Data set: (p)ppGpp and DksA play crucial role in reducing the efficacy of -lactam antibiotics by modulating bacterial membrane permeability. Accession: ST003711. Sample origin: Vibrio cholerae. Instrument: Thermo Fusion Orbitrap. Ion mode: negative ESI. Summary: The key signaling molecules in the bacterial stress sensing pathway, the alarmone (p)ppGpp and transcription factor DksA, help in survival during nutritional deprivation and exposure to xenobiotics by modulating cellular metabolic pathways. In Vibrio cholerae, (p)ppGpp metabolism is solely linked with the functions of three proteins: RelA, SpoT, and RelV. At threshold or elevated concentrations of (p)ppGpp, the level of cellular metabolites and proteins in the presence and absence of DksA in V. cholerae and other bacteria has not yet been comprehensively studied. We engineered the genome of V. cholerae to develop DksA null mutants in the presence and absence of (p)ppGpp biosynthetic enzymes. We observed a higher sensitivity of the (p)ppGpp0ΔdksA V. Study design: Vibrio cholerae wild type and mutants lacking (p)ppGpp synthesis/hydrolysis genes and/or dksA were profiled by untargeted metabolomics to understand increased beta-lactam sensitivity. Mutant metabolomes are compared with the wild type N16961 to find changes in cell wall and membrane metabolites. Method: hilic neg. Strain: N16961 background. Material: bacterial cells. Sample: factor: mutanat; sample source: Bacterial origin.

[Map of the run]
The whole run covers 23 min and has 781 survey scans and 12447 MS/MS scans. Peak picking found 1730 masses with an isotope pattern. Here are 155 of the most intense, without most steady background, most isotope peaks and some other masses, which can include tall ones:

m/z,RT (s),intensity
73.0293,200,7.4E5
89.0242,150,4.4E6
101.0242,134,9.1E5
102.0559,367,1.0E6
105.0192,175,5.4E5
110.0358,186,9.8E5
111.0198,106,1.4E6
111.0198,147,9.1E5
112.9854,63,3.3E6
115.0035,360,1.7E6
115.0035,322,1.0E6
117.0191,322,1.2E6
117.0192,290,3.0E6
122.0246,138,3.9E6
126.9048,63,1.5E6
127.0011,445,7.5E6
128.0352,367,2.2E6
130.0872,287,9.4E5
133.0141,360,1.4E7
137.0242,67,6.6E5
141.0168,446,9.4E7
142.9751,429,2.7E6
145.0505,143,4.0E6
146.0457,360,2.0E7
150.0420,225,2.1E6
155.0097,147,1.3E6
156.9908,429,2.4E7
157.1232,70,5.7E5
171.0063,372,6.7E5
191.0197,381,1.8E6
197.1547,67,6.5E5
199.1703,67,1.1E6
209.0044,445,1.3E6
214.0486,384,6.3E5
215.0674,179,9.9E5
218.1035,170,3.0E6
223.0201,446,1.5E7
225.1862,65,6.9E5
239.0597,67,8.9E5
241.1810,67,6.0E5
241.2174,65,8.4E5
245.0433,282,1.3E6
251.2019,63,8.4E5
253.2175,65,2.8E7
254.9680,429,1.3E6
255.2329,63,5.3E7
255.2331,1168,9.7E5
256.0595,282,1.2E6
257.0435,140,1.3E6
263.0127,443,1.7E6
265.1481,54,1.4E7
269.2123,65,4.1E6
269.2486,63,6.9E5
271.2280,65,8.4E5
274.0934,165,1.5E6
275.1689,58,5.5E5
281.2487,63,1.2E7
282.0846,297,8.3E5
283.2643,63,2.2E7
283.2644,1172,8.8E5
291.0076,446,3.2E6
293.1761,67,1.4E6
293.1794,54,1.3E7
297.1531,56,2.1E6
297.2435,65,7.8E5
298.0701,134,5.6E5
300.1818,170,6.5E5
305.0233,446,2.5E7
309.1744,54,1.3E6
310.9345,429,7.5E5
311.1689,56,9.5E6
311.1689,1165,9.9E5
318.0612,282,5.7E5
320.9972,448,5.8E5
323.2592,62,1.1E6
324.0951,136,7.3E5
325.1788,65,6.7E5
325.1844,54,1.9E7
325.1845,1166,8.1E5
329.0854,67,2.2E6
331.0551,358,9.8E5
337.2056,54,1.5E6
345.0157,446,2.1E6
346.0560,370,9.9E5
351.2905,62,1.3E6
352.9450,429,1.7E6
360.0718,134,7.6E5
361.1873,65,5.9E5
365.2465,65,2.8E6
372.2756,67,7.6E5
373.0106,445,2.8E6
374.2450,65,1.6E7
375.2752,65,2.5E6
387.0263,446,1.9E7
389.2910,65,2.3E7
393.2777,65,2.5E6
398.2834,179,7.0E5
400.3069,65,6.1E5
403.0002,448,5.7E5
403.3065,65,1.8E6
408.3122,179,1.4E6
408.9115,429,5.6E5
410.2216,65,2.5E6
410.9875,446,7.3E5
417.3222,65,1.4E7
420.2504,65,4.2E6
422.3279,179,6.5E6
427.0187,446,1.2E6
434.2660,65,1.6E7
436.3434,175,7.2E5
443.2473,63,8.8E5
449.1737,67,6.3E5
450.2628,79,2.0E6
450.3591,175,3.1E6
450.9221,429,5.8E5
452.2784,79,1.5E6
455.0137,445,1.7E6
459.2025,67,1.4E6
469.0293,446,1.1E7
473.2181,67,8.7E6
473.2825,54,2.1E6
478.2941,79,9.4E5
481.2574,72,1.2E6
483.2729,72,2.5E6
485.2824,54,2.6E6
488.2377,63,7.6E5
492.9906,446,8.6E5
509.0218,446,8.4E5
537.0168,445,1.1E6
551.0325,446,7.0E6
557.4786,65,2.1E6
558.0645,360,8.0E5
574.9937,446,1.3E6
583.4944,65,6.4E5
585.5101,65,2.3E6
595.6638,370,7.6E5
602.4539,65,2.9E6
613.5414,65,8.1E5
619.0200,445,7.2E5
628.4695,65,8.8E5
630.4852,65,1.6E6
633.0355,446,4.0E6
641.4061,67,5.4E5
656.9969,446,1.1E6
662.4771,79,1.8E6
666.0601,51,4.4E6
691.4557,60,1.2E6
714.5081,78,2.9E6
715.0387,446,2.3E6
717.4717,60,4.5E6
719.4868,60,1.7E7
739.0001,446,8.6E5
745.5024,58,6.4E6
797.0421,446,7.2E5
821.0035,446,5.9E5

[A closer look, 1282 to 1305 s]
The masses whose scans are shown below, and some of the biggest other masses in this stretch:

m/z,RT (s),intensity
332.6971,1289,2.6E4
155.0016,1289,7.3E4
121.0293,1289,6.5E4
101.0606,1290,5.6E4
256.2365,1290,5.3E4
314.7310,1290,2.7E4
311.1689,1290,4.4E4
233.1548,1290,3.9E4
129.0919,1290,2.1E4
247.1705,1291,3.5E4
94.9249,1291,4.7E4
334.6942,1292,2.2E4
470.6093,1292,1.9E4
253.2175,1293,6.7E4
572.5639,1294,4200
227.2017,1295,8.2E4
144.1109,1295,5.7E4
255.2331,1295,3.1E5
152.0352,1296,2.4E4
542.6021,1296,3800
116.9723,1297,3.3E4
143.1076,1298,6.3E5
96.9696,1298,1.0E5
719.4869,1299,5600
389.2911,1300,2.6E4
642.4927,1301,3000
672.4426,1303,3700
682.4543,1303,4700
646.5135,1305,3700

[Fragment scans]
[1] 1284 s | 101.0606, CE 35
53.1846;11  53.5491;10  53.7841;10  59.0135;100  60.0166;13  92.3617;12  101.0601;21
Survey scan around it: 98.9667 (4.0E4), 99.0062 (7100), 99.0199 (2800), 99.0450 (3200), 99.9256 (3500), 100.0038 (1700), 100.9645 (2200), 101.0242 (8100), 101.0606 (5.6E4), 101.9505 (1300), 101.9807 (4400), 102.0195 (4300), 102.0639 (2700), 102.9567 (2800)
C5H9O2-; most likely C5H10O2 as [M-H]-. No structure assigned. Estimated probability 0.78.
Possible structures for C5H10O2 [M-H]- (probability):
  14% Propyl acetate, CCCOC(C)=O
  11% Isopropyl acetate, CC(=O)OC(C)C
  75% other
Peak formulas, by exact mass:
  101.0601 C5H9O2- precursor
  59.0135 C2H3O2- loss of C3H6

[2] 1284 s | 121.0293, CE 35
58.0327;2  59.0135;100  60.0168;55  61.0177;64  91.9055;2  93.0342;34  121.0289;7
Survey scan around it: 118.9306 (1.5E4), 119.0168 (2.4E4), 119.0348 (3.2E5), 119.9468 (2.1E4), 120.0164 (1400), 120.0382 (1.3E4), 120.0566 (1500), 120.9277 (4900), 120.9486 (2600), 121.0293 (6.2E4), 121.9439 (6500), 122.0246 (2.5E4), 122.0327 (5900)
C7H5O2-; most likely C7H6O2 as [M-H]-. No structure assigned.

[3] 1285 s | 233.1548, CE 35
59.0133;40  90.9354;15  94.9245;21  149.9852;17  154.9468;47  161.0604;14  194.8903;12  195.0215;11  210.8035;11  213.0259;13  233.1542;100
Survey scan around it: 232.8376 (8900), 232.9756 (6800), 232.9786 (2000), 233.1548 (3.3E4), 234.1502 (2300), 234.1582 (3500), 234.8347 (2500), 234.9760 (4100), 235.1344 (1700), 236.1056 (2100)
Ion formula probably C15H21O2-.

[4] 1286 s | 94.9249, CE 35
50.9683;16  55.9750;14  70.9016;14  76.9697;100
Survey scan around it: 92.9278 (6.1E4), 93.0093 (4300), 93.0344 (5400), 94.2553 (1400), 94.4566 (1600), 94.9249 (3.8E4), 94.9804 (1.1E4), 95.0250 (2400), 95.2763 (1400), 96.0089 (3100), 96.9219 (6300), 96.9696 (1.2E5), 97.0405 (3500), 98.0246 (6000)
Reads as inorganic or metal-containing ion. Estimated probability 0.65.

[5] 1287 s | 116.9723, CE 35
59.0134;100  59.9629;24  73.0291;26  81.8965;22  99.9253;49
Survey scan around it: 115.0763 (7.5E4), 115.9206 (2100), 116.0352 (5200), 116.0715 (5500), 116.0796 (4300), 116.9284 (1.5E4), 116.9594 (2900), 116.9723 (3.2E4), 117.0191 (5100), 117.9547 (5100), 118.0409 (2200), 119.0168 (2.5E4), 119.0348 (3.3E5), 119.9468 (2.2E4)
Unknown.

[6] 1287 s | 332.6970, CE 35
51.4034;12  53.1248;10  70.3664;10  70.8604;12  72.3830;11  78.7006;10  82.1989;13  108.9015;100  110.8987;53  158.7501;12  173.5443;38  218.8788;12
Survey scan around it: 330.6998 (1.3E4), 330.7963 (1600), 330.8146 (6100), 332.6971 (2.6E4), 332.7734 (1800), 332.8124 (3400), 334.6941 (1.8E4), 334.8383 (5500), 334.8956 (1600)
Reads as inorganic or metal-containing ion. A better scan would help confirm this. Estimated probability 0.78.

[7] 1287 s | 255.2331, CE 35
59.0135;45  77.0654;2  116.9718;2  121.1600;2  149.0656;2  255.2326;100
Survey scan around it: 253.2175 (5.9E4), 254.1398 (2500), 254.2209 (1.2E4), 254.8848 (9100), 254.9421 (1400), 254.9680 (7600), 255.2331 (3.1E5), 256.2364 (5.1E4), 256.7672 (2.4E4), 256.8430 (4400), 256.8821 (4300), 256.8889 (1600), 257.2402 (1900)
C16H31O2-; most likely C16H32O2 as [M-H]-. No structure assigned. Estimated probability 0.74.
Possible structures for C16H32O2 [M-H]- (probability):
  5% tetradecan-2-yl acetate, CCCCCCCCCCCCC(C)OC(C)=O
  4% Tetradecyl acetate, CCCCCCCCCCCCCCOC(C)=O
  4% tetradecan-6-yl acetate, CCCCCCCCC(CCCCC)OC(C)=O
  4% tetradecan-7-yl acetate, CCCCCCCC(CCCCCC)OC(C)=O
  83% other
Peak formulas, by exact mass:
  255.2326 C16H31O2- precursor
  59.0135 C2H3O2-

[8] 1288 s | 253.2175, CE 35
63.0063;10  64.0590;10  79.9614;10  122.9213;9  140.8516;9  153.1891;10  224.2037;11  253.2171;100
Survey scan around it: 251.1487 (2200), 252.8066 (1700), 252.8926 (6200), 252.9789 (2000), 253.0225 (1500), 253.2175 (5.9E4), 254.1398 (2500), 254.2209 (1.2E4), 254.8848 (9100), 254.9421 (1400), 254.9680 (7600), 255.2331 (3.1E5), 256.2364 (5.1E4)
Ion formula probably C16H29O2-.

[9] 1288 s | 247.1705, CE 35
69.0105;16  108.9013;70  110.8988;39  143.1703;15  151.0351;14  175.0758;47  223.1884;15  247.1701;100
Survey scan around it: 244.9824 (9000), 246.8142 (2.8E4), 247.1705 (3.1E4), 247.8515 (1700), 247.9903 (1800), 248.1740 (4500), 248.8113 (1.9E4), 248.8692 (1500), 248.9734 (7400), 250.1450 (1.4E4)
The ion is C16H23O2-. A better scan would help confirm this. Some main peaks are unassigned, so the spectrum may be mixed.

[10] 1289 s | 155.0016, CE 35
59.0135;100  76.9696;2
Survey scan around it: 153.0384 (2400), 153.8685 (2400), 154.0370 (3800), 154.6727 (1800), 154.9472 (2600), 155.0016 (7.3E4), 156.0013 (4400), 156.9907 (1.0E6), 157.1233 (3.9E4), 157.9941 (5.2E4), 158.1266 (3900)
Ion formula probably C3H7O5S-. This spectrum alone may not be enough to confirm it. Estimated probability 0.79.
Possible structures for C3H8O5S [M-H]- (probability):
  45% LLQ, O=S(=O)(O)CC(O)CO
  3% 2,2-dihydroxypropane-1-sulfonic acid, CC(O)(O)CS(=O)(=O)O
  52% other
Peak formulas, by exact mass:
  59.0135 C2H3O2- loss of CH4O3S

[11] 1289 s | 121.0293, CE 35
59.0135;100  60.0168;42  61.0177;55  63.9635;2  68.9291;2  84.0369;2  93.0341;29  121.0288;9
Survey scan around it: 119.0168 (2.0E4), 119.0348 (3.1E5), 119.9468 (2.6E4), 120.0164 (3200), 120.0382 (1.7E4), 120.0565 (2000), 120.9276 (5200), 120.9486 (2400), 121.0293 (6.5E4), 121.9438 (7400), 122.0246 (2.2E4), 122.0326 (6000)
C7H5O2-; most likely C7H6O2 as [M-H]-. No structure assigned.

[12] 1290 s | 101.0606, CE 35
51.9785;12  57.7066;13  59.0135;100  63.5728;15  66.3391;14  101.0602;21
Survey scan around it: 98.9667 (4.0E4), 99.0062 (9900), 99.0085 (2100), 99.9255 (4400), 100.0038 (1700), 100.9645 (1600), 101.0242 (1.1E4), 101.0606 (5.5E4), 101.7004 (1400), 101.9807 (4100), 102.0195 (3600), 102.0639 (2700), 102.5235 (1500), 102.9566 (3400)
C5H9O2-; most likely C5H10O2 as [M-H]-. No structure assigned. A better scan would help confirm this. Estimated probability 0.85.
Peak formulas, by exact mass:
  101.0602 C5H9O2- precursor
  59.0135 C2H3O2- loss of C3H6

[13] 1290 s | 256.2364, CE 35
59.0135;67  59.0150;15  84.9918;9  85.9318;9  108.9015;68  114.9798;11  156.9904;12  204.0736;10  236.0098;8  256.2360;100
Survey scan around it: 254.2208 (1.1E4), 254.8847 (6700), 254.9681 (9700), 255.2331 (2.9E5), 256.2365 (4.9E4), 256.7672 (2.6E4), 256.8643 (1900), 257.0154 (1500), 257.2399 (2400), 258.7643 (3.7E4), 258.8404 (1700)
The ion is C16H31O2-. The selected precursor is its M+1 isotope peak.

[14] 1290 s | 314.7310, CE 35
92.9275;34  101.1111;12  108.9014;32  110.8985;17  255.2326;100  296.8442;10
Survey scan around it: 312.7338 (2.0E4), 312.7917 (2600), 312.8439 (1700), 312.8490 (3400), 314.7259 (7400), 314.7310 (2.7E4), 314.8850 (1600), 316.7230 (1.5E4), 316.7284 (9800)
Reads as inorganic or metal-containing ion. Estimated probability 0.80.

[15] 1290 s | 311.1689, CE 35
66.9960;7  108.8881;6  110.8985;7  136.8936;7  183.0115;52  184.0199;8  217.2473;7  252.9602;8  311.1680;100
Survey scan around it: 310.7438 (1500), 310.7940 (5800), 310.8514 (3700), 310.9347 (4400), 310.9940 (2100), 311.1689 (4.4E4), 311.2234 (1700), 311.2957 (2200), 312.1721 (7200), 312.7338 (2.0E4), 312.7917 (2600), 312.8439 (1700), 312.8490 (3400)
Ion formula probably C17H27O3S-. Estimated probability 0.55.
Possible structures for C17H28O3S [M-H]- (probability):
  16% 4-undecan-3-ylbenzenesulfonic acid, CCCCCCCCC(CC)c1ccc(S(=O)(=O)O)cc1
  6% C11-LAS, CCCCCCC(CCCC)c1ccc(S(=O)(=O)O)cc1
  5% 4-undecylbenzenesulfonic acid, CCCCCCCCCCCc1ccc(S(=O)(=O)O)cc1
  3% 4-undecan-2-ylbenzenesulfonic acid, CCCCCCCCCC(C)c1ccc(S(=O)(=O)O)cc1
  70% other
Peak formulas, by exact mass:
  311.1680 C17H27O3S- precursor
  184.0199 C8H8O3S-•
  183.0115 C8H7O3S-

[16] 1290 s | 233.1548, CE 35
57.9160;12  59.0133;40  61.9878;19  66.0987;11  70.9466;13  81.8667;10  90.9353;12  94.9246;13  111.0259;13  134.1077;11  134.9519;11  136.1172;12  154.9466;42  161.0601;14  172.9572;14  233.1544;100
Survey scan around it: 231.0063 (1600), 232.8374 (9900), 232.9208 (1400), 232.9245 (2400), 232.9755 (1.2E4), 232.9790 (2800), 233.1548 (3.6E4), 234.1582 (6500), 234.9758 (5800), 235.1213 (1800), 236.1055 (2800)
The ion is C15H21O2-. A better scan would help confirm this. Some main peaks are unassigned, so the spectrum may be mixed.

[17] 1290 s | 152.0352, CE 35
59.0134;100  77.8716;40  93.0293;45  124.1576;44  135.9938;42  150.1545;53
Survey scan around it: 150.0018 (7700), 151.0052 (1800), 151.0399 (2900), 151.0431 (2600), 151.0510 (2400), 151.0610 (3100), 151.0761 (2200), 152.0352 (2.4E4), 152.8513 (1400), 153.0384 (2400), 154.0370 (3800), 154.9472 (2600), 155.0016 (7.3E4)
Ion formula probably C7H6NO3-. Some main peaks are unassigned, so the spectrum may be mixed.

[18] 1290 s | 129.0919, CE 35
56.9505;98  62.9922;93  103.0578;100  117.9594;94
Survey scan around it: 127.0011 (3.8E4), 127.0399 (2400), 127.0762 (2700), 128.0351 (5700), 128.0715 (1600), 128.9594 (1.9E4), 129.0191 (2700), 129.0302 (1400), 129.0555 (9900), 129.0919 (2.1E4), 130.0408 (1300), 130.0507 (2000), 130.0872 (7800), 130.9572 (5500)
Ion formula probably C7H13O2-. A better scan would help confirm this. Some main peaks are unassigned, so the spectrum may be mixed. The spectrum may be mixed.

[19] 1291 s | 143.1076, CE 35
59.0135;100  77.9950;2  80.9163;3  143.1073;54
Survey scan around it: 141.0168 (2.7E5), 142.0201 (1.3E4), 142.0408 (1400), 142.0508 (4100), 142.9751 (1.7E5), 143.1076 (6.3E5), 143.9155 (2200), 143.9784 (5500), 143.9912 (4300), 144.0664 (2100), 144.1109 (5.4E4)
C8H15O2-; most likely C8H16O2 as [M-H]-. No structure assigned. Estimated probability 0.75.
Possible structures for C8H16O2 [M-H]- (probability):
  25% Hexyl acetate, CCCCCCOC(C)=O
  75% other
Peak formulas, by exact mass:
  143.1073 C8H15O2- precursor
  59.0135 C2H3O2- loss of C6H12

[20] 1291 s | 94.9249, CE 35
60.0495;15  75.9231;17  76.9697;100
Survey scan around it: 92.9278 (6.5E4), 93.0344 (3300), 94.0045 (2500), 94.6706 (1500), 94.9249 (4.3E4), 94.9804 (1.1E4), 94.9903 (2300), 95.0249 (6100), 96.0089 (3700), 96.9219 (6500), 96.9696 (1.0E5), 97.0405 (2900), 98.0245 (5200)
Reads as inorganic or metal-containing ion. A better scan would help confirm this. Estimated probability 0.78.

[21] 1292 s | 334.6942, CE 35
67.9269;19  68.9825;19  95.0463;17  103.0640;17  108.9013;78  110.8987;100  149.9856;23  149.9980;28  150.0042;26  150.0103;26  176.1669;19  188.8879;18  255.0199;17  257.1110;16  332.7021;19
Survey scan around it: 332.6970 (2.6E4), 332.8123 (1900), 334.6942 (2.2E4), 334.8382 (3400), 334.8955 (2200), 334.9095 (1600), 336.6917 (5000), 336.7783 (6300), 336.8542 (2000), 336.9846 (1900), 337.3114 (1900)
Reads as inorganic or metal-containing ion. A better scan would help confirm this. Estimated probability 0.78.

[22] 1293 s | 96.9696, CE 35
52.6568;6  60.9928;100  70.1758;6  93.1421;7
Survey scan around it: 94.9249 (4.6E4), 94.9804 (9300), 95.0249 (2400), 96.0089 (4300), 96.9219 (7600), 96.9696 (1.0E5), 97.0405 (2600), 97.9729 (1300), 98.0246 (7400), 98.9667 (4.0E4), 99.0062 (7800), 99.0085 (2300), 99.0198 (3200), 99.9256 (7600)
Ion formula probably CH2ClO3-. A better scan would help confirm this. Estimated probability 0.88.
Possible structures (probability):
  20% Carbonic acid, O=C(O)O as [M+Cl]-
  5% chloromethanetriol, OC(O)(O)Cl as [M-H]-
  75% other
Peak formulas, by exact mass:
  60.9928 CHO3- loss of HCl

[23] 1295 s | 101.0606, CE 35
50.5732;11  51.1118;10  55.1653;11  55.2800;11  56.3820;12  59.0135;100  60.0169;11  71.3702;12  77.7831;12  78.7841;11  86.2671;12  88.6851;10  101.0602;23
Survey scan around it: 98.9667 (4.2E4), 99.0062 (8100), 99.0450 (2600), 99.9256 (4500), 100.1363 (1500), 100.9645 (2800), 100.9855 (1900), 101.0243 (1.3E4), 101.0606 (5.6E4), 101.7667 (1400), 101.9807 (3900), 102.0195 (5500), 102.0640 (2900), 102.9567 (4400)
Ion formula probably C5H9O2-. Some main peaks are unassigned, so the spectrum may be mixed.

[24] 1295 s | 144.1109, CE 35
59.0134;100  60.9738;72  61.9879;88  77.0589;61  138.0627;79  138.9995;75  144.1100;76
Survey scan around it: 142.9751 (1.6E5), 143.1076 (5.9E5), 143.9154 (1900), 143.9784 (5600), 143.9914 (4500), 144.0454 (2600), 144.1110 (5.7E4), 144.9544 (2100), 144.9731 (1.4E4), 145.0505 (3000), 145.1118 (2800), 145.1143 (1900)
Ion formula probably C8H15O2-. The selected precursor is its M+1 isotope peak.

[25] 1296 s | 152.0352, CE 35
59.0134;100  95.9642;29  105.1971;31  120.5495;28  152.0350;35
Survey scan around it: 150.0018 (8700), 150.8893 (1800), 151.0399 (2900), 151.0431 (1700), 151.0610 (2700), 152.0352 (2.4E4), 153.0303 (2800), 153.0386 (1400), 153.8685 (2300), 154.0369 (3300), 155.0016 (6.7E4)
C7H6NO3-; most likely C7H7NO3 as [M-H]-. No structure assigned. A better scan would help confirm this. Estimated probability 0.89.
Possible structures for C7H7NO3 [M-H]- (probability):
  25% 4-nitro-m-cresol, Cc1cc(O)ccc1[N+](=O)[O-]
  4% 3-Nitrobenzyl alcohol, O=[N+]([O-])c1cccc(CO)c1
  71% other
Peak formulas, by exact mass:
  152.0350 C7H6NO3- precursor
  59.0134 C2H3O2- loss of C5H3NO

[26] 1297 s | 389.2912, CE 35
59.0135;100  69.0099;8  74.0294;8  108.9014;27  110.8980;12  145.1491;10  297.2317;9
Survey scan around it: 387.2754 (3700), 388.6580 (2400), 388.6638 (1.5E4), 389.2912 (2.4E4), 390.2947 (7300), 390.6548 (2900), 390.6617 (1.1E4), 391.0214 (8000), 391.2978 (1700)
Ion formula probably C21H41O6-. A better scan would help confirm this. Estimated probability 0.78.
Peak formulas, by exact mass:
  59.0135 C2H3O2-

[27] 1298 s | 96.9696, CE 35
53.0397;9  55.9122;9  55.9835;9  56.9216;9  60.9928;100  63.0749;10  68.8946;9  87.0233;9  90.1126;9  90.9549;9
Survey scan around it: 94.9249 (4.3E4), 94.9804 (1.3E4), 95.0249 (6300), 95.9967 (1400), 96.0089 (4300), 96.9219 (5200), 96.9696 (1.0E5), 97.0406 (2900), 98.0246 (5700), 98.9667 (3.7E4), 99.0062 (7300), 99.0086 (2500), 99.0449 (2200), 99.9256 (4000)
Ion formula probably CH2ClO3-. A better scan would help confirm this. Estimated probability 0.88.
Possible structures (probability):
  20% Carbonic acid, O=C(O)O as [M+Cl]-
  6% chloromethanetriol, OC(O)(O)Cl as [M-H]-
  74% other
Peak formulas, by exact mass:
  60.9928 CHO3- loss of HCl

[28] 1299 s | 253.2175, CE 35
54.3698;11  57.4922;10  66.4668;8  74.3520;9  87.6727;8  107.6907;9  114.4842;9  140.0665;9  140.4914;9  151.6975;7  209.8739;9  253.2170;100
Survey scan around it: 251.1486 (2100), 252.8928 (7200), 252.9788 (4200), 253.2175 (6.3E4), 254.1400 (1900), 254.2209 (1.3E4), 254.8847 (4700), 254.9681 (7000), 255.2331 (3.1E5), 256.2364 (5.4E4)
Ion formula probably C16H29O2-. A better scan would help confirm this.

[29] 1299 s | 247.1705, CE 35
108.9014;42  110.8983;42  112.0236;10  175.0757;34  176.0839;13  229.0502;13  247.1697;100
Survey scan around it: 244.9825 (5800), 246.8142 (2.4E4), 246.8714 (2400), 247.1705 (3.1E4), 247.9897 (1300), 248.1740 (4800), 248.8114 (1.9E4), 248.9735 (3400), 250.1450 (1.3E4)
The ion is C16H23O2-. A better scan would help confirm this.

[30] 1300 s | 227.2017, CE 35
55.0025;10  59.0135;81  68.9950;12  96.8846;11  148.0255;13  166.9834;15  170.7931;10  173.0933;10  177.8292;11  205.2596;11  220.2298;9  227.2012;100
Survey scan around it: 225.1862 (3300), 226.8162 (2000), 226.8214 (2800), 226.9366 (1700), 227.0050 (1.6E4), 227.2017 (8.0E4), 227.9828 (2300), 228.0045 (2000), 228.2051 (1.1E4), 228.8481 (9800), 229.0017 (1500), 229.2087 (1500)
The ion is C14H27O2-. A better scan would help confirm this.

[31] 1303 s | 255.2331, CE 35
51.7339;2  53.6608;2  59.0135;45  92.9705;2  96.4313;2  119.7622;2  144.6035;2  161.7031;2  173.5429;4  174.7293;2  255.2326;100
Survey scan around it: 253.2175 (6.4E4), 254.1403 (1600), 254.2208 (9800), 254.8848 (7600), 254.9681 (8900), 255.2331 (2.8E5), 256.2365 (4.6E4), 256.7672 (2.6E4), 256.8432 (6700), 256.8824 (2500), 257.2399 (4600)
C16H31O2-; most likely C16H32O2 as [M-H]-. No structure assigned. Estimated probability 0.94.
Peak formulas, by exact mass:
  255.2326 C16H31O2- precursor
  59.0135 C2H3O2-

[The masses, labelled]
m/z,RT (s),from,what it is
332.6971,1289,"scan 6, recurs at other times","probably an inorganic or metal-containing ion (perhaps background, or a peak's tail)"
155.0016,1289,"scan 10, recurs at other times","tentatively C3H7O5S- (perhaps background, or a peak's tail)"
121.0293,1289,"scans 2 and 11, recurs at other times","probably C7H6O2 [M-H]- (perhaps background, or a peak's tail)"
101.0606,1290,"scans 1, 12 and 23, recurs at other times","probably C5H10O2 [M-H]- (perhaps background, or a peak's tail)"
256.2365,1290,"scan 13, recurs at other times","perhaps an isotope peak of C16H31O2- (perhaps background, or a peak's tail)"
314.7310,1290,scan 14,probably an inorganic or metal-containing ion
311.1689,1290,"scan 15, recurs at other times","tentatively C17H27O3S- (perhaps background, or a peak's tail)"
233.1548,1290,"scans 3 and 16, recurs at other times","tentatively C15H21O2- (perhaps background, or a peak's tail)"
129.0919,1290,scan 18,tentatively C7H13O2- (the spectrum may be mixed)
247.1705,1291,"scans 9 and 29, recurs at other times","probably C16H23O2- (the spectrum may be mixed) (perhaps background, or a peak's tail)"
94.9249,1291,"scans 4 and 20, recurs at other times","probably an inorganic or metal-containing ion (perhaps background, or a peak's tail)"
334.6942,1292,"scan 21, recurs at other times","probably an inorganic or metal-containing ion (perhaps background, or a peak's tail)"
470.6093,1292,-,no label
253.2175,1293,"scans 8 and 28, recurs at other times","tentatively C16H29O2- (perhaps background, or a peak's tail)"
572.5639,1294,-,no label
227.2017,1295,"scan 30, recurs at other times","probably C14H27O2- (perhaps background, or a peak's tail)"
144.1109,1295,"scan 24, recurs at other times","perhaps an isotope peak of C8H15O2- (perhaps background, or a peak's tail)"
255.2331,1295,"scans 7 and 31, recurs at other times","probably C16H32O2 [M-H]- (perhaps background, or a peak's tail)"
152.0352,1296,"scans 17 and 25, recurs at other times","probably C7H7NO3 [M-H]- (perhaps background, or a peak's tail)"
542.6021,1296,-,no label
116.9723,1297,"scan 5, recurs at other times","no label (perhaps background, or a peak's tail)"
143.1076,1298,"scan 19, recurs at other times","probably C8H16O2 [M-H]- (perhaps background, or a peak's tail)"
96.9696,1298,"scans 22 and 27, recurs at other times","tentatively CH2ClO3- (perhaps background, or a peak's tail)"
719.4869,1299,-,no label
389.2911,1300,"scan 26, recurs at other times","tentatively C21H41O6- (perhaps background, or a peak's tail)"
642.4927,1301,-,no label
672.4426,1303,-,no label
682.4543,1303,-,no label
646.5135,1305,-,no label